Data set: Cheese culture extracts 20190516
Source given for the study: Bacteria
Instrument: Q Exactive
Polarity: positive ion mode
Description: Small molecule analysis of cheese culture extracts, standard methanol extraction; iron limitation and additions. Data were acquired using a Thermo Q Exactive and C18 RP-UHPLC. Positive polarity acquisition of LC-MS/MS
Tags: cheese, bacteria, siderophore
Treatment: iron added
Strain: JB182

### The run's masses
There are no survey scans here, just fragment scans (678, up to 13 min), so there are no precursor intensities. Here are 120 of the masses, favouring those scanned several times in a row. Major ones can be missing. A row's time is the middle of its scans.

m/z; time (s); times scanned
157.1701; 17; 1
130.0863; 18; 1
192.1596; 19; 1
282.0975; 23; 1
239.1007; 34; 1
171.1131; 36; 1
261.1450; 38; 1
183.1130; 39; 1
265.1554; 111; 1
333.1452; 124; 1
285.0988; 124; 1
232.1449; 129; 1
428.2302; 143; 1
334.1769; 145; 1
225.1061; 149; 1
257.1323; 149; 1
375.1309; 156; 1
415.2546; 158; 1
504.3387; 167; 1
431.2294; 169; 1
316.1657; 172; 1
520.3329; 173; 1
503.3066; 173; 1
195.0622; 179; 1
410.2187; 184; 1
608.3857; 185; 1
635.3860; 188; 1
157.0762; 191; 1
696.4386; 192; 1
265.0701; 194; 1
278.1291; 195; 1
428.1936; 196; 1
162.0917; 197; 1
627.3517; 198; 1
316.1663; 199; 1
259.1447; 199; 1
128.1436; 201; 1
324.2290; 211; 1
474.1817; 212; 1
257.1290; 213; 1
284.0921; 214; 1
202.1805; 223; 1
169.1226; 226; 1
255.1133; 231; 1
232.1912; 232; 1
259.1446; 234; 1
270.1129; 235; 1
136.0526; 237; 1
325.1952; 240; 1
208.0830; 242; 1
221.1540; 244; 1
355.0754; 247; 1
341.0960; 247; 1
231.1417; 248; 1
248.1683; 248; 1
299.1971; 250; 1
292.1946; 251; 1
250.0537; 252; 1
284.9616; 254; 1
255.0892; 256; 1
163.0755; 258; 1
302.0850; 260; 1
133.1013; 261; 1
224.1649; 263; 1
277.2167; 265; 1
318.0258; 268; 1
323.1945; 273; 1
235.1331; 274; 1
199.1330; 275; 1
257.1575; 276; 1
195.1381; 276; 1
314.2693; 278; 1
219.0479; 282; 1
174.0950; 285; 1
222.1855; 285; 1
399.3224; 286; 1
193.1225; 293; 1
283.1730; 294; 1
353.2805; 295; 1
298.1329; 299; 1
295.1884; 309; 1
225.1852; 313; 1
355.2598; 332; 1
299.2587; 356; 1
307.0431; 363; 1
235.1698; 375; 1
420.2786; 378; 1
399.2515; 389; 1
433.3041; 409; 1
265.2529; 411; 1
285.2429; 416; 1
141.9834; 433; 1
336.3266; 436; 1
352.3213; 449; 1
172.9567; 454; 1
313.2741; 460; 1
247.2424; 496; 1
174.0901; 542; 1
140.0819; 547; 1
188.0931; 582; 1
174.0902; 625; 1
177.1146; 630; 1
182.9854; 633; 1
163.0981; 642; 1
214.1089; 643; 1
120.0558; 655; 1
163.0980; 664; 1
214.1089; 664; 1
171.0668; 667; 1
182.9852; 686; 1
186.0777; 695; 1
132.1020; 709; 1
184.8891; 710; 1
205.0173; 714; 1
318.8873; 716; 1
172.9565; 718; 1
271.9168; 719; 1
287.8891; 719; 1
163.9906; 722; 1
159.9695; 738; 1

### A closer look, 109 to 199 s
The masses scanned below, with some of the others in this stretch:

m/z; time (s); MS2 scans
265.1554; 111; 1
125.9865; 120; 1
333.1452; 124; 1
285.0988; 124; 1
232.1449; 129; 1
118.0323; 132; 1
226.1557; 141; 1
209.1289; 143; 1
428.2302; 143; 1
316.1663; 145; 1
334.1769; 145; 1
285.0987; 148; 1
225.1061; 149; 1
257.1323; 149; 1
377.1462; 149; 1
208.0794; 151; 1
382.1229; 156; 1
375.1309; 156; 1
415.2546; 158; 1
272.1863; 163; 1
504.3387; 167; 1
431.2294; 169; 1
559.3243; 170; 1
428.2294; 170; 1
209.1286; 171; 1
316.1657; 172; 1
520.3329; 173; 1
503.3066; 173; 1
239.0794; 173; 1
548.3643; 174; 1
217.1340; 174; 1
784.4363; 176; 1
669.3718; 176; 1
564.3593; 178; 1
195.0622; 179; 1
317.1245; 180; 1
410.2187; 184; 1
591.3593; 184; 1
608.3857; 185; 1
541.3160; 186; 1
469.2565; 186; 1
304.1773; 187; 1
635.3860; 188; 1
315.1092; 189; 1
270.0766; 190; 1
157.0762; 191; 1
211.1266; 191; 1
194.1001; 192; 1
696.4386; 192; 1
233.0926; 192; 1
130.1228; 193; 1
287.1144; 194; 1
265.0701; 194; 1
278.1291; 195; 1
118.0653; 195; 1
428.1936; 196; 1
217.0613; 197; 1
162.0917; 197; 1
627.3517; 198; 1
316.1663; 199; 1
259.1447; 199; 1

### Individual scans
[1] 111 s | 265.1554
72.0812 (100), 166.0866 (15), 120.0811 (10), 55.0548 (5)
Likely Valylphenylalanine, CC(C)C(N)C(=O)NC(Cc1ccccc1)C(=O)O or a close isomer (C14H20N2O3, [M+H]+). Likely class: Carboxylic acids and derivatives.
Peak formulas, by exact mass:
- 166.0866: C9H12NO2+ (C5H9NO lost)
- 120.0811: C8H10N+
- 72.0812: C4H10N+
- 55.0548: C4H7+

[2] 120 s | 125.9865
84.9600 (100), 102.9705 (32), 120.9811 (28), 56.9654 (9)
Reads as calcium adduct ion (CaC3H4NO2+).

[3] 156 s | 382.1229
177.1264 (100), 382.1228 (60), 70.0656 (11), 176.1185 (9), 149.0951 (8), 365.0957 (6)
Tentative formulas, best first: C20H20N3O3S+, score 0.90. The first would be C20H19N3O3S as [M+H]+. Under C20H20N3O3S+: peaks explained: 365.0957 C20H17N2O3S+, 176.1185 C10H14N3+, 70.0656 C4H8N+. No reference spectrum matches.

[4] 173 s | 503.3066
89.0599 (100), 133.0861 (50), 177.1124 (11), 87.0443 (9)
Level 2: undecaethylene glycol | C22H46O12 | [M+H]+ | OCCOCCOCCOCCOCCOCCOCCOCCOCCOCCOCCO. Class: Organooxygen compounds.
Peak formulas, by exact mass:
- 177.1124: C8H17O4+ (piece *CCOCCOCCOCCO)
- 133.0861: C6H13O3+ (piece *CCOCCOCCO)
- 89.0599: C4H9O2+ (piece *CCOCCO)
- 87.0443: C4H7O2+

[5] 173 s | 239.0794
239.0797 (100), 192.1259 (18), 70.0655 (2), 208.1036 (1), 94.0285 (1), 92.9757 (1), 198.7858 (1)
Ion formula C12H12N2NaO2+; adduct and structure open. Another ion of the same compound would help confirm this.

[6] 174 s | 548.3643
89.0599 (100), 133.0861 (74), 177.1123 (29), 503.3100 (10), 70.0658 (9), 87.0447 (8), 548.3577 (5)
Ion C24H54NO12+, likely [M+NH4]+ of C24H50O12; structure open. Likely class: Organooxygen compounds.
Possible structures for C24H50O12 [M+NH4]+ (probability):
- CCOCCOCCOCCOCCOCCOCCOCCOCCOCCOCCOCCO (in silico) (0.13)
- other (0.87)
Peak formulas, by exact mass:
- 177.1123: C8H17O4+
- 133.0861: C6H13O3+
- 89.0599: C4H9O2+
- 87.0447: C4H7O2+

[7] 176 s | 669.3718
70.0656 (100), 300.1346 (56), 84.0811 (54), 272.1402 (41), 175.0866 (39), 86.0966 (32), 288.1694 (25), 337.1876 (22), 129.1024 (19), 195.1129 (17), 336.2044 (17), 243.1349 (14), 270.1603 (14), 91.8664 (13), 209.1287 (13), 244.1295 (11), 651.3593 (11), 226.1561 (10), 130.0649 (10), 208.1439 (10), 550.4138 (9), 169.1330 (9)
Low-mass fragments fit 130.0649 C9H8N+, 129.1024 C6H13N2O+, 86.0966 C5H12N+, 84.0811 C5H10N+, 70.0656 C4H8N+. Tentative formulas, best first: C32H53N4O11+, score 0.35. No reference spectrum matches.

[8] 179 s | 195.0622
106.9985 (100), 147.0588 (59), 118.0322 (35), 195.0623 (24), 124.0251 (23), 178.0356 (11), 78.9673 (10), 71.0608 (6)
Ion formula C6H15N2OS2+; adduct and structure open.
Peak formulas, by exact mass:
- 195.0623: C6H15N2OS2+ precursor
- 178.0356: C6H12NOS2+ (NH3 lost)
- 147.0588: C5H11N2OS+ (CH4S lost)
- 124.0251: C3H10NS2+ (C3H5NO lost)
- 118.0322: C4H8NOS+ (C2H7NS lost)
- 106.9985: C3H7S2+ (C3H8N2O lost)
- 78.9673: CH3S2+
- 71.0608: C3H7N2+

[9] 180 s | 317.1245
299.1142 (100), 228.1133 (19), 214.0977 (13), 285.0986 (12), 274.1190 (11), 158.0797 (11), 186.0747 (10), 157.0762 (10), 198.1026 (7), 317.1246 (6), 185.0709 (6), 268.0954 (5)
Ion C15H17N4O4+, likely [M+H]+ of C15H16N4O4; structure open. Likely class: Pteridines and derivatives.
Peak formulas, by exact mass:
- 317.1246: C15H17N4O4+ precursor
- 299.1142: C15H15N4O3+ (H2O lost)
- 285.0986: C14H13N4O3+ (CH4O lost)
- 274.1190: C14H16N3O3+ (HNCO lost)
- 228.1133: C13H14N3O+ (C2H3NO3 lost)
- 214.0977: C12H12N3O+
- 198.1026: C12H12N3+
- 186.0747: C6H10N4O3+•
- 185.0709: C11H9N2O+
- 157.0762: C10H9N2+

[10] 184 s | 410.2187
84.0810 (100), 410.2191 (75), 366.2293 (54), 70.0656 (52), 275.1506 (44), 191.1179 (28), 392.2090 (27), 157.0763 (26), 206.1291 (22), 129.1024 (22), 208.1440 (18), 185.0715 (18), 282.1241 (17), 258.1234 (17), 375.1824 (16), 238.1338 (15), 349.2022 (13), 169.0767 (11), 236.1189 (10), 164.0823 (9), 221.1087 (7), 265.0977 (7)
Ion formula probably C22H28N5O3+.
Peak formulas, by exact mass:
- 410.2191: C22H28N5O3+ precursor
- 392.2090: C22H26N5O2+ (H2O lost)
- 375.1824: C22H23N4O2+ (H2O + NH3 lost)
- 366.2293: C21H28N5O+ (CO2 lost)
- 349.2022: C21H25N4O+ (CH3NO2 lost)
- 282.1241: C16H16N3O2+
- 275.1506: C14H19N4O2+
- 265.0977: C16H13N2O2+
- 258.1234: C14H16N3O2+
- 238.1338: C15H16N3+
- 236.1189: C15H14N3+
- 221.1087: C15H13N2+
- 208.1440: C11H18N3O+
- 206.1291: C11H16N3O+
- 191.1179: C11H15N2O+
- 185.0715: C11H9N2O+
- 169.0767: C11H9N2+
- 164.0823: C8H10N3O+
- 157.0763: C10H9N2+
- 129.1024: C6H13N2O+
- 84.0810: C5H10N+
- 70.0656: C4H8N+

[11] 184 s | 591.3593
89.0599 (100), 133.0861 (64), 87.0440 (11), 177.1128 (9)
Formula C26H54O14, ion [M+H]+. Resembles HO-PEG13-OH (OCCOCCOCCOCCOCCOCCOCCOCCOCCOCCOCCOCCOCCO) but not peak for peak; possibly an isomer.
Peak formulas, by exact mass:
- 177.1128: C8H17O4+
- 133.0861: C6H13O3+
- 89.0599: C4H9O2+
- 87.0440: C4H7O2+

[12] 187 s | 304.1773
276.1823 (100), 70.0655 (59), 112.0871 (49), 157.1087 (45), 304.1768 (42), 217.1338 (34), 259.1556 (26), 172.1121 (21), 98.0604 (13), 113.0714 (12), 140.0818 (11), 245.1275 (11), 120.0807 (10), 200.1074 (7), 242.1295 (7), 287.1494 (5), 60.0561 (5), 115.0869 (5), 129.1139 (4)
[M+H]+ of C15H21N5O2; a weak lead is N=C(N)NCCCC1NC(=O)C(Cc2ccccc2)NC1=O or something close to it.
Peak formulas, by exact mass:
- 304.1768: C15H22N5O2+ precursor
- 276.1823: C14H22N5O+ (CO lost)
- 259.1556: C14H19N4O+ (CH3NO lost)
- 245.1275: C12H15N5O+•
- 242.1295: C14H16N3O+ (CH6N2O lost)
- 217.1338: C13H17N2O+ (C2H5N3O lost)
- 200.1074: C13H14NO+
- 172.1121: C12H14N+
- 157.1087: C6H13N4O+
- 140.0818: C6H10N3O+
- 129.1139: C5H13N4+
- 120.0807: C8H10N+
- 115.0869: C5H11N2O+
- 113.0714: C5H9N2O+
- 112.0871: C5H10N3+
- 98.0604: C5H8NO+
- 70.0655: C4H8N+

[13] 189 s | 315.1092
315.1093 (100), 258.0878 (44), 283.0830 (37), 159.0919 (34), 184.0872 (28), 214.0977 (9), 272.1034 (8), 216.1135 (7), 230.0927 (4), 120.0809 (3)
Ion C15H15N4O4+, likely [M+H]+ of C15H14N4O4; structure open. Likely class: Pteridines and derivatives.
Peak formulas, by exact mass:
- 315.1093: C15H15N4O4+ precursor
- 283.0830: C14H11N4O3+ (CH4O lost)
- 272.1034: C14H14N3O3+ (HNCO lost)
- 258.0878: C13H12N3O3+ (C2H3NO lost)
- 230.0927: C12H12N3O2+ (C3H3NO2 lost)
- 216.1135: C12H14N3O+ (C3HNO3 lost)
- 214.0977: C12H12N3O+
- 184.0872: C11H10N3+
- 159.0919: C10H11N2+
- 120.0809: C8H10N+

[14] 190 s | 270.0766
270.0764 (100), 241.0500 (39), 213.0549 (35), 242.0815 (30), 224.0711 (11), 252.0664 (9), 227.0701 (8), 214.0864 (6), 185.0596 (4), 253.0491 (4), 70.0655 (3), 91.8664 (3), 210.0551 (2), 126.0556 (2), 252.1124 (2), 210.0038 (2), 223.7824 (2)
Ion formula C15H12NO4+; adduct and structure open.
Peak formulas, by exact mass:
- 270.0764: C15H12NO4+ precursor
- 253.0491: C15H9O4+ (NH3 lost)
- 252.0664: C15H10NO3+ (H2O lost)
- 242.0815: C14H12NO3+ (CO lost)
- 241.0500: C14H9O4+ (CH3N lost)
- 227.0701: C14H11O3+ (HNCO lost)
- 224.0711: C14H10NO2+ (CH2O2 lost)
- 214.0864: C13H12NO2+ (C2O2 lost)
- 213.0549: C13H9O3+ (C2H3NO lost)
- 210.0551: C13H8NO2+ (C2H4O2 lost)
- 185.0596: C12H9O2+ (C3H3NO2 lost)

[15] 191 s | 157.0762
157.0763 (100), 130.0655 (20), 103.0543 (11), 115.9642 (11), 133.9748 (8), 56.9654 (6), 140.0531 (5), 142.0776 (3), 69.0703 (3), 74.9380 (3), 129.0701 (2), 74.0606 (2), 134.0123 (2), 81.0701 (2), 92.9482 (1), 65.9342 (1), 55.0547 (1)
Ion formula C10H9N2+; adduct and structure open.

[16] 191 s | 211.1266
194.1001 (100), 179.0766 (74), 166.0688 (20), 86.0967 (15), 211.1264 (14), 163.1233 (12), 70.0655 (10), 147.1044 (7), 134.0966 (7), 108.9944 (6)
Ion C11H19N2S+, likely [M+H]+ of C11H18N2S; structure open.
Peak formulas, by exact mass:
- 211.1264: C11H19N2S+ precursor
- 194.1001: C11H16NS+ (NH3 lost)
- 179.0766: C10H13NS+•
- 166.0688: C9H12NS+ (C2H7N lost)
- 163.1233: C10H15N2+ (CH4S lost)
- 134.0966: C9H12N+ (C2H7NS lost)
- 86.0967: C5H12N+
- 70.0655: C4H8N+

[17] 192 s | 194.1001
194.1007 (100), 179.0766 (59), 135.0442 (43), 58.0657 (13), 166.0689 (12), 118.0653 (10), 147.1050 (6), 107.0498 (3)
Comes out with scan 16, and the two masses fit one molecule, C11H18N2S, as [M+H]+ there and [M+H-NH3]+ here. So this ion is probably C11H16NS+.
Peak formulas, by exact mass:
- 194.1007: C11H16NS+ precursor
- 179.0766: C10H13NS+•
- 166.0689: C9H12NS+ (C2H4 lost)
- 147.1050: C10H13N+•
- 118.0653: C8H8N+ (C3H8S lost)
- 58.0657: C3H8N+

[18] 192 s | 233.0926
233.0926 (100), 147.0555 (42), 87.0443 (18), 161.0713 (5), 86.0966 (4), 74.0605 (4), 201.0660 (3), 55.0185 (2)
Ion C12H13N2O3+, likely [M+H]+ of C12H12N2O3; structure open.
Possible structures for C12H12N2O3 [M+H]+ (probability):
- methyl 3-(4-oxoquinazolin-3-yl)propanoate, COC(=O)CCn1cnc2ccccc2c1=O (0.23)
- other (0.77)
Peak formulas, by exact mass:
- 233.0926: C12H13N2O3+ precursor
- 201.0660: C11H9N2O2+ (CH4O lost)
- 161.0713: C9H9N2O+ (C3H4O2 lost)
- 147.0555: C8H7N2O+ (C4H6O2 lost)
- 87.0443: C4H7O2+
- 74.0605: C3H8NO+
- 55.0185: C3H3O+

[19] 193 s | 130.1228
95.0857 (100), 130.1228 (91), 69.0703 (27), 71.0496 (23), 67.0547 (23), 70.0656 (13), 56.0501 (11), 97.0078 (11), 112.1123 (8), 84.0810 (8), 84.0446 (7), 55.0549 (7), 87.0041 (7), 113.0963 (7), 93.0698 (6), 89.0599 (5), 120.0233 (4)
Ion formula C7H16NO+; adduct and structure open.
Peak formulas, by exact mass:
- 130.1228: C7H16NO+ precursor
- 113.0963: C7H13O+ (NH3 lost)
- 112.1123: C7H14N+ (H2O lost)
- 95.0857: C7H11+ (H2O + NH3 lost)
- 84.0810: C5H10N+ (C2H6O lost)
- 71.0496: C4H7O+ (C3H9N lost)
- 70.0656: C4H8N+ (C3H8O lost)
- 69.0703: C5H9+ (C2H7NO lost)
- 67.0547: C5H7+
- 56.0501: C3H6N+ (C4H10O lost)
- 55.0549: C4H7+ (C3H9NO lost)

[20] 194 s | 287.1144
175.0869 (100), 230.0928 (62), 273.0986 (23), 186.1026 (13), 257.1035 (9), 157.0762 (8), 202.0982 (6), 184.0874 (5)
Ion C14H15N4O3+, likely [M+H]+ of C14H14N4O3; structure open. Likely class: Pteridines and derivatives.
Possible structures for C14H14N4O3 [M+H]+ (probability):
- 10-(methoxymethyl)-7,8-dimethylbenzo[g]pteridine-2,4-dione, COCn1c2nc(=O)[nH]c(=O)c-2nc2cc(C)c(C)cc21 (0.32)
- 10-(2-hydroxyethyl)-7,8-dimethylbenzo[g]pteridine-2,4-dione, Cc1cc2nc3c(=O)[nH]c(=O)nc-3n(CCO)c2cc1C (0.08)
- COCn1c(=O)nc(O)c2nc3cc(C)c(C)cc3nc21 (in silico) (0.04)
- Cc1cc2c(cc1C)[n+]([O-])c1c(=O)n(C)c(=O)nc-1n2C (0.03)
- other (0.53)
Peak formulas, by exact mass:
- 273.0986: C13H13N4O3+ (CH2 lost)
- 257.1035: C13H13N4O2+ (CH2O lost)
- 230.0928: C12H12N3O2+ (C2H3NO lost)
- 202.0982: C11H12N3O+ (C3H3NO2 lost)
- 186.1026: C11H12N3+
- 184.0874: C11H10N3+
- 175.0869: C10H11N2O+
- 157.0762: C10H9N2+

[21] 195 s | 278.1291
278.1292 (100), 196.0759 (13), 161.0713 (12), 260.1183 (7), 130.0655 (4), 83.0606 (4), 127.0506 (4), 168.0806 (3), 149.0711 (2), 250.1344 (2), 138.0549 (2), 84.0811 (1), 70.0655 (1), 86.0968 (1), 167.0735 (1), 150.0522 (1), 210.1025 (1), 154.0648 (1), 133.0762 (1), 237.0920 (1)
Ion C17H16N3O+, likely [M+H]+ of C17H15N3O; structure open.
Peak formulas, by exact mass:
- 278.1292: C17H16N3O+ precursor
- 260.1183: C17H14N3+ (H2O lost)
- 250.1344: C16H16N3+ (CO lost)
- 210.1025: C13H12N3+ (C4H4O lost)
- 196.0759: C13H10NO+ (C4H6N2 lost)
- 168.0806: C12H10N+
- 161.0713: C9H9N2O+
- 154.0648: C11H8N+
- 149.0711: C8H9N2O+
- 133.0762: C8H9N2+
- 130.0655: C9H8N+
- 84.0811: C5H10N+
- 83.0606: C4H7N2+
- 70.0655: C4H8N+

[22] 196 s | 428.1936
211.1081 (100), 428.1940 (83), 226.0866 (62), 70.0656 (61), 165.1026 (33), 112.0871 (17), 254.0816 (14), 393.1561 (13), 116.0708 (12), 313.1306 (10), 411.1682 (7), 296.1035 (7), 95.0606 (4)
Ion C21H26N5O5+, likely [M+H]+ of C21H25N5O5; structure open.
Peak formulas, by exact mass:
- 428.1940: C21H26N5O5+ precursor
- 411.1682: C21H23N4O5+ (NH3 lost)
- 393.1561: C21H21N4O4+ (H2O + NH3 lost)
- 313.1306: C16H17N4O3+
- 296.1035: C16H14N3O3+
- 254.0816: C15H12NO3+
- 226.0866: C14H12NO2+
- 211.1081: C10H15N2O3+
- 165.1026: C9H13N2O+
- 116.0708: C5H10NO2+
- 112.0871: C5H10N3+
- 95.0606: C5H7N2+
- 70.0656: C4H8N+

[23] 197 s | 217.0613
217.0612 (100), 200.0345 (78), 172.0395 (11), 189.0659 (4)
Ion formula C11H9N2O3+; adduct and structure open.
Peak formulas, by exact mass:
- 217.0612: C11H9N2O3+ precursor
- 200.0345: C11H6NO3+ (NH3 lost)
- 189.0659: C10H9N2O2+ (CO lost)
- 172.0395: C10H6NO2+ (CH3NO lost)

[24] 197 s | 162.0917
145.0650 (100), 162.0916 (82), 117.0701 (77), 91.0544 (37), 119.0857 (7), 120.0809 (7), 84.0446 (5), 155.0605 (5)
Ion formula C10H12NO+; adduct and structure open.
Peak formulas, by exact mass:
- 162.0916: C10H12NO+ precursor
- 145.0650: C10H9O+ (NH3 lost)
- 120.0809: C8H10N+ (C2H2O lost)
- 119.0857: C9H11+ (HNCO lost)
- 117.0701: C9H9+ (CH3NO lost)
- 91.0544: C7H7+ (C3H5NO lost)
- 84.0446: C4H6NO+ (C6H6 lost)

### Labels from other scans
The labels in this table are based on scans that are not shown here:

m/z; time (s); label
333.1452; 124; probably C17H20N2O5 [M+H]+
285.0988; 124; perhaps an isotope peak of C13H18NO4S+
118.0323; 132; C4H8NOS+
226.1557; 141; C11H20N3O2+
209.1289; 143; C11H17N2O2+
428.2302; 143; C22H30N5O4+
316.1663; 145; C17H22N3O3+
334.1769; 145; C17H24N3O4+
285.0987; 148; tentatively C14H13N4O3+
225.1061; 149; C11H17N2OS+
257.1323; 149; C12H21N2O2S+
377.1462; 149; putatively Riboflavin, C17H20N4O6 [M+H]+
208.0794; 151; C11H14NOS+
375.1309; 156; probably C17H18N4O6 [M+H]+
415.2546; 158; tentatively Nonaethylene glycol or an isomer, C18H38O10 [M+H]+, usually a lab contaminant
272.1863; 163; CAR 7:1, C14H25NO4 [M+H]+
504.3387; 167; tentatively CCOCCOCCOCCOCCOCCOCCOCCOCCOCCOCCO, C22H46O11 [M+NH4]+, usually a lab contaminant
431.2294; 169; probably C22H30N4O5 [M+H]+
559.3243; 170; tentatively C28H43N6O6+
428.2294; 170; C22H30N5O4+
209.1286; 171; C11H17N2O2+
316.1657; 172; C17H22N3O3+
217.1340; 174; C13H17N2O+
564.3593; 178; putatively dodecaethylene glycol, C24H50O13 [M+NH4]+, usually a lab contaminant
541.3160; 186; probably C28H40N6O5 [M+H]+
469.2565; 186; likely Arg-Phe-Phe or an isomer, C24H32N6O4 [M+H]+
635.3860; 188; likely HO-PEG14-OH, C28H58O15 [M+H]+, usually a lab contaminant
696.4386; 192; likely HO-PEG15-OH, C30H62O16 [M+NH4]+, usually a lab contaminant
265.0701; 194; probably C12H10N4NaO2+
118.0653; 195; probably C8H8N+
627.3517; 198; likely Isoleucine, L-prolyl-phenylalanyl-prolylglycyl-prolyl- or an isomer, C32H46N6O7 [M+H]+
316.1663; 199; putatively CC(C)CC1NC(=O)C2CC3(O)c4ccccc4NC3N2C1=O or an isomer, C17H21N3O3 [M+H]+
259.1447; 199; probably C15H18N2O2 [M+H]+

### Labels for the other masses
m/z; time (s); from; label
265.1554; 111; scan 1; likely Valylphenylalanine or an isomer, C14H20N2O3 [M+H]+
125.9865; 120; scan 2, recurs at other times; probably a calcium adduct ion (perhaps background, or a peak's tail)
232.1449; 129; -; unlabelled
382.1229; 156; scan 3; unlabelled
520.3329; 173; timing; probably [M+NH4]+ of the molecule that gives 503.3066 (putatively undecaethylene glycol), usually a lab contaminant
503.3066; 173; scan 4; putatively undecaethylene glycol, C22H46O12 [M+H]+, usually a lab contaminant
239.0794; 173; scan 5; probably C12H12N2NaO2+
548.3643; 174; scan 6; probably C24H50O12 [M+NH4]+
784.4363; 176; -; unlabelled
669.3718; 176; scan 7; unlabelled
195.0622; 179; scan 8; C6H15N2OS2+
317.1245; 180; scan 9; probably C15H16N4O4 [M+H]+
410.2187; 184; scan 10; tentatively C22H28N5O3+
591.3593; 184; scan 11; tentatively HO-PEG13-OH or an isomer, C26H54O14 [M+H]+, usually a lab contaminant
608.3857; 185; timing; probably [M+NH4]+ of the molecule that gives 591.3593 (tentatively HO-PEG13-OH or an isomer), usually a lab contaminant
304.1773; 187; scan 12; tentatively N=C(N)NCCCC1NC(=O)C(Cc2ccccc2)NC1=O or an isomer, C15H21N5O2 [M+H]+
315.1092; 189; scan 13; probably C15H14N4O4 [M+H]+
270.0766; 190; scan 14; C15H12NO4+
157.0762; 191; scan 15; probably C10H9N2+
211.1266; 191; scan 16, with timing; probably [M+NH4]+ of the molecule that gives 194.1001 (C11H15NS)
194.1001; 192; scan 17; probably C11H15NS [M+H]+
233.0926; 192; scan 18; probably C12H12N2O3 [M+H]+
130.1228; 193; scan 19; C7H16NO+
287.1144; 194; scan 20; probably C14H14N4O3 [M+H]+
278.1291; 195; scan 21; probably C17H15N3O [M+H]+
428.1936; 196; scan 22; probably C21H25N5O5 [M+H]+
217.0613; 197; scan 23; C11H9N2O3+
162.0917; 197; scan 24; C10H12NO+

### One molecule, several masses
- At 173 s, 2 masses probably come from one molecule, putatively undecaethylene glycol (C22H46O12), usually a lab contaminant: 503.3066 [M+H]+ and 520.3329 [M+NH4]+.
- At 184 s, 2 masses probably come from one molecule, tentatively HO-PEG13-OH or an isomer (C26H54O14), usually a lab contaminant: 591.3593 [M+H]+ and 608.3857 [M+NH4]+.
- At 192 s, 2 masses probably come from one molecule, C11H15NS: 194.1001 [M+H]+ and 211.1266 [M+NH4]+.